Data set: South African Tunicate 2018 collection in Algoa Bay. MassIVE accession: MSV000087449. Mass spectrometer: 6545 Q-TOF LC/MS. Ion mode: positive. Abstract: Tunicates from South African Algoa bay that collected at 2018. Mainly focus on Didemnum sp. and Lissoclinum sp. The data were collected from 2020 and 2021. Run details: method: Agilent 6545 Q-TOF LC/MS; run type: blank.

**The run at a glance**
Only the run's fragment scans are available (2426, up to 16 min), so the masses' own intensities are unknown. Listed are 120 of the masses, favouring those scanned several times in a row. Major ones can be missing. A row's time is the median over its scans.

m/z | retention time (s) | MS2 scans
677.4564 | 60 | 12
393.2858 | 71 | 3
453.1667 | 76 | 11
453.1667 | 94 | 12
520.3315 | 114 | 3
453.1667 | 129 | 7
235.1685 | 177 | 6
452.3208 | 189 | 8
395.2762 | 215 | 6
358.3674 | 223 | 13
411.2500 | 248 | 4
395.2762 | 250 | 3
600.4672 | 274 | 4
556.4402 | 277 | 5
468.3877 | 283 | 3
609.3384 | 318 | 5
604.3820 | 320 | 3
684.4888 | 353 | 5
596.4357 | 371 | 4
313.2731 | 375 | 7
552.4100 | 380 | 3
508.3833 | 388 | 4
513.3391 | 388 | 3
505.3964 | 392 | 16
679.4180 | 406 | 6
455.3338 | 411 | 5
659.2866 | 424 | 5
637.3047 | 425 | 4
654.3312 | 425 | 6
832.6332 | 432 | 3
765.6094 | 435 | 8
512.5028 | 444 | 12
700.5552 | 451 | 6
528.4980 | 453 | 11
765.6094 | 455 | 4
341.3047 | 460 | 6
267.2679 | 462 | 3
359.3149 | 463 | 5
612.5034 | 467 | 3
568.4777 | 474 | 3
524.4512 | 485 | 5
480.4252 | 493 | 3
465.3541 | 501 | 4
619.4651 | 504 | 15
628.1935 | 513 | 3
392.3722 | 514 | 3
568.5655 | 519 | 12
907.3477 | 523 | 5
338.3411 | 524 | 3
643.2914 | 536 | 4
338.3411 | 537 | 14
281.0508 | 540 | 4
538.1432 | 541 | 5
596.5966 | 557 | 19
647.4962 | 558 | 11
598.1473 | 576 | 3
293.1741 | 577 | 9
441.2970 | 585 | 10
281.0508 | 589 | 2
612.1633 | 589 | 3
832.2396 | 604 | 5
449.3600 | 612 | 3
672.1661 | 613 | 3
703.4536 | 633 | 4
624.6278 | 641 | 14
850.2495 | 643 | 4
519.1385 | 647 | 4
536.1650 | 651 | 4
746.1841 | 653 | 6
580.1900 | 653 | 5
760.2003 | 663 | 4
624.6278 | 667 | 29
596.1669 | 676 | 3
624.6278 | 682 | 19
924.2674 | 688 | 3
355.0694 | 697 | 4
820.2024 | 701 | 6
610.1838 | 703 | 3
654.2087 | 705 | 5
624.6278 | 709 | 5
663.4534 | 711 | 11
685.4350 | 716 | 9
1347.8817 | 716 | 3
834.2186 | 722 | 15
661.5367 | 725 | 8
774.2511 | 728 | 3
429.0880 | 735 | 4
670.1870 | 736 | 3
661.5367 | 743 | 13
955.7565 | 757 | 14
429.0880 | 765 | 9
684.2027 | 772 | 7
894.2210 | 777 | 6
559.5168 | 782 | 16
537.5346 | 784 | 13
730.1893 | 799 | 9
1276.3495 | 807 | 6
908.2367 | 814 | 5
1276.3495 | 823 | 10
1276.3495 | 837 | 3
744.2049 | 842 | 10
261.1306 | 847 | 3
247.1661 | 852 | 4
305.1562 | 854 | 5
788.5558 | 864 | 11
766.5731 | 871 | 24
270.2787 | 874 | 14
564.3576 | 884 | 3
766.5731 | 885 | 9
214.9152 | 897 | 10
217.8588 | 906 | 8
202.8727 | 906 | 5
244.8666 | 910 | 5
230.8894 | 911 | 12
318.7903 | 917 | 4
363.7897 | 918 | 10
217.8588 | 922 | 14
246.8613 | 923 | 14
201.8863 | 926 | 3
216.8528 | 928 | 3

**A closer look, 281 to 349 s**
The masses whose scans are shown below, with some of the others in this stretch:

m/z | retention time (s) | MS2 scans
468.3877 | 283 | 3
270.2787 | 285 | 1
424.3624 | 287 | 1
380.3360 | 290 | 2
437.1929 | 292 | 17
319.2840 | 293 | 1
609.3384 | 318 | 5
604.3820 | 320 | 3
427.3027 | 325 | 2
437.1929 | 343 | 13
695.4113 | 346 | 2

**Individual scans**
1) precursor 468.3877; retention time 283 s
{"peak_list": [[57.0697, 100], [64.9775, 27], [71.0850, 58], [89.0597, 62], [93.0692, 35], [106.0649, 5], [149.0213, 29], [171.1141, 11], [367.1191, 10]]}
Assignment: Likely formula C24H50O7 ([M+NH4]+, ion C24H54NO7+). Estimated probability 0.88. Likely class: Organooxygen compounds.
Peak assignments:
  93.0692 = C7H9+
  71.0850 = C5H11+
  57.0697 = C4H9+
Chance of each structure for C24H50O7 [M+NH4]+:
  54% Hexaethylene glycol monododecyl ether, CCCCCCCCCCCCOCCOCCOCCOCCOCCOCCO
  46% not listed

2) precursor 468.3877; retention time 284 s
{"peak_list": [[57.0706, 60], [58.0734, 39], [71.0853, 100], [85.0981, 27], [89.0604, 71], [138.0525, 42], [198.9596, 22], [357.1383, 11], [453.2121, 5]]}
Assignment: [M+NH4]+ of C24H50O7; a weak lead is Hexaethylene glycol monododecyl ether, CCCCCCCCCCCCOCCOCCOCCOCCOCCOCCO or something close to it. Estimated probability 0.51. Likely class: Organooxygen compounds.
Peak assignments:
  71.0853 = C5H11+
  57.0706 = C4H9+
Chance of each structure for C24H50O7 [M+NH4]+:
  35% Hexaethylene glycol monododecyl ether, CCCCCCCCCCCCOCCOCCOCCOCCOCCOCCO
  65% not listed

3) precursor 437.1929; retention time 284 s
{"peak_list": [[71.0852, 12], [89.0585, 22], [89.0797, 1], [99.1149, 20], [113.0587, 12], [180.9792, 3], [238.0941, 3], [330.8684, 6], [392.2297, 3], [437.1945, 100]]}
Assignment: Tentative composition C24H30NaO6+. A better scan would help confirm this.

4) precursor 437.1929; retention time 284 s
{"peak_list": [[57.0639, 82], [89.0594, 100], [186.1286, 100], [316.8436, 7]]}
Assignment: Tentative composition C24H30NaO6+. A better scan would help confirm this. Some main peaks are unassigned, so the spectrum may be mixed.

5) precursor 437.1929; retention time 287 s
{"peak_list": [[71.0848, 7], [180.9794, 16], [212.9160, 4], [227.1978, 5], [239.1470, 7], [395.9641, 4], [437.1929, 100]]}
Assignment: Tentative composition C24H30NaO6+. A better scan would help confirm this.

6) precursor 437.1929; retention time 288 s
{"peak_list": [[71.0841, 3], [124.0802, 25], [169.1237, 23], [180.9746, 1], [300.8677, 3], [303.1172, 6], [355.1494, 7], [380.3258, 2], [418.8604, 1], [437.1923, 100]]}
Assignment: Tentative composition C24H30NaO6+. A better scan would help confirm this.

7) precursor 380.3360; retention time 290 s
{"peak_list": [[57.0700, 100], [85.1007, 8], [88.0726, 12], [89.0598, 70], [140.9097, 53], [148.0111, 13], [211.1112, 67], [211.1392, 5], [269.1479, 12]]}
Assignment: [M+NH4]+ of C20H42O5; a weak lead is 3,6,9,12-Tetraoxatetracosan-1-ol, CCCCCCCCCCCCOCCOCCOCCOCCO or something close to it. Estimated probability 0.57.
Peak assignments:
  85.1007 = C6H13+
  57.0700 = C4H9+

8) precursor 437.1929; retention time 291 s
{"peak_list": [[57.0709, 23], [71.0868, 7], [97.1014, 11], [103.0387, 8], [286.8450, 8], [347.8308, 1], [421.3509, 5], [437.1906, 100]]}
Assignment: Tentative composition C24H30NaO6+. A better scan would help confirm this.

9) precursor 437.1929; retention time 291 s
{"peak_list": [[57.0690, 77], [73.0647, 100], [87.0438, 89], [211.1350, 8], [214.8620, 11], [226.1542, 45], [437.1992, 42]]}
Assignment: Tentative composition C24H30NaO6+. A better scan would help confirm this. Estimated probability 0.72.
Peak assignments:
  87.0438 = C4H7O2+
  73.0647 = C4H9O+
  57.0690 = C4H9+
Chance of each structure for C24H30O6 [M+Na]+:
  13% Eplerenone, COC(=O)C1CC2=CC(=O)CCC2(C)C23OC2CC2(C)C(CCC24CCC(=O)O4)C13
  87% not listed

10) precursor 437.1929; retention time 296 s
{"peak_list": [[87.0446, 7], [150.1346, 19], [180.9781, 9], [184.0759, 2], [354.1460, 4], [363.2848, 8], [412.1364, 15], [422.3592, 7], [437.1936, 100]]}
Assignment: Tentative composition C24H30NaO6+. A better scan would help confirm this.

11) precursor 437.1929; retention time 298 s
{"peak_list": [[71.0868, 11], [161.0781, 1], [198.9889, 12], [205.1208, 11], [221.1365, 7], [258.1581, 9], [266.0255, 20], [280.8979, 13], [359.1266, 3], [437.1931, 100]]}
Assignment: Tentative composition C24H30NaO6+. A better scan would help confirm this.

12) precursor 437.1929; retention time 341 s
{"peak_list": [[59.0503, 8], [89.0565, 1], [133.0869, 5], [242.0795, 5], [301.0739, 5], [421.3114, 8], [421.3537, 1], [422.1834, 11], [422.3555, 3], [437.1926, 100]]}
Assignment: Tentative composition C24H30NaO6+. A better scan would help confirm this.

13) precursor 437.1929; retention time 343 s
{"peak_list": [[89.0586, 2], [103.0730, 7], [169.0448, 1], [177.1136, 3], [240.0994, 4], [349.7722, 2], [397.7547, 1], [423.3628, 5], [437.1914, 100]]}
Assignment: Tentative composition C24H30NaO6+. A better scan would help confirm this.

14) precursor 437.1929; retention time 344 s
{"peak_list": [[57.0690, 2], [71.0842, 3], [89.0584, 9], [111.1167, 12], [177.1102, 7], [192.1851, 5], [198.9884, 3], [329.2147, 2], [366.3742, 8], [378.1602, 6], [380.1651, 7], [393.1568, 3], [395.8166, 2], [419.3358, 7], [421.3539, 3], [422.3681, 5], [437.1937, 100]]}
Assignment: Tentative composition C24H30NaO6+. A better scan would help confirm this.

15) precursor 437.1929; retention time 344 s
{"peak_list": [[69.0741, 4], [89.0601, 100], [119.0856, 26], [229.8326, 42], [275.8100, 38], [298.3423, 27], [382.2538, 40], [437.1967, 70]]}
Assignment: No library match. No confident formula. Low-mass fragments fit 119.0856 C9H11+, 89.0601 C4H9O2+. Possible markers: 89.0601 (polyethylene glycol unit).

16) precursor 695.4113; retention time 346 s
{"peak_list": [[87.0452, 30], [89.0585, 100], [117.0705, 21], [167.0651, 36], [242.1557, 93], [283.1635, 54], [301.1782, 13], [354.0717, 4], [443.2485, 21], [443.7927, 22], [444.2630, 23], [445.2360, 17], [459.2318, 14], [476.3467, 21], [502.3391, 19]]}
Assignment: The ion is C39H60NaO9+. A better scan would help confirm this.

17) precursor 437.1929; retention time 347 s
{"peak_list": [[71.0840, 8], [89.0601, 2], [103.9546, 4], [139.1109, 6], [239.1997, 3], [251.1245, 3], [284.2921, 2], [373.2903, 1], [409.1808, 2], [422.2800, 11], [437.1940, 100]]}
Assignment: Tentative composition C24H30NaO6+. A better scan would help confirm this.

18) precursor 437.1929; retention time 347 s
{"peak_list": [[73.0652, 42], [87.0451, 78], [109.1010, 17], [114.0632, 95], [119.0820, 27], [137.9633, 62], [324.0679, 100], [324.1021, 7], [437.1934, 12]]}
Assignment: Tentative composition C24H30NaO6+. A better scan would help confirm this. Some main peaks are unassigned, so the spectrum may be mixed.

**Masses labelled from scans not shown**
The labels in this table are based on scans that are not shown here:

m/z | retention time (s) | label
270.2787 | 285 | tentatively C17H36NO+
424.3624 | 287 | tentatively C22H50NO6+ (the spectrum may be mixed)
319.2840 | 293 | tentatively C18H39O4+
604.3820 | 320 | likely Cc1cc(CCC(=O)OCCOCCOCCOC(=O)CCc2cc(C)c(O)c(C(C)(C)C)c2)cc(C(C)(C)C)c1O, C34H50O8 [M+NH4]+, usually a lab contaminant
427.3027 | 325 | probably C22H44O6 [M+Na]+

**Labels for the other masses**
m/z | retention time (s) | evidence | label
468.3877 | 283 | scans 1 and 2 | tentatively Hexaethylene glycol monododecyl ether or an isomer, C24H50O7 [M+NH4]+, usually a lab contaminant
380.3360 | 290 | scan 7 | tentatively 3,6,9,12-Tetraoxatetracosan-1-ol or an isomer, C20H42O5 [M+NH4]+, usually a lab contaminant
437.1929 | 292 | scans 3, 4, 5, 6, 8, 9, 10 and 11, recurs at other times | tentatively C24H30NaO6+ (perhaps background, or a peak's tail)
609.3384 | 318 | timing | probably [M+Na]+ of the molecule that gives 604.3820 (C34H50O8), usually a lab contaminant
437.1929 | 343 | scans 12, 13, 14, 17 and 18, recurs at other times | tentatively C24H30NaO6+ (perhaps background, or a peak's tail)
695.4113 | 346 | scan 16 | probably C39H60NaO9+

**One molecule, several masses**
- At 320 s, 2 masses probably come from one molecule, likely Cc1cc(CCC(=O)OCCOCCOCCOC(=O)CCc2cc(C)c(O)c(C(C)(C)C)c2)cc(C(C)(C)C)c1O (C34H50O8), usually a lab contaminant: 604.3820 [M+NH4]+ and 609.3384 [M+Na]+.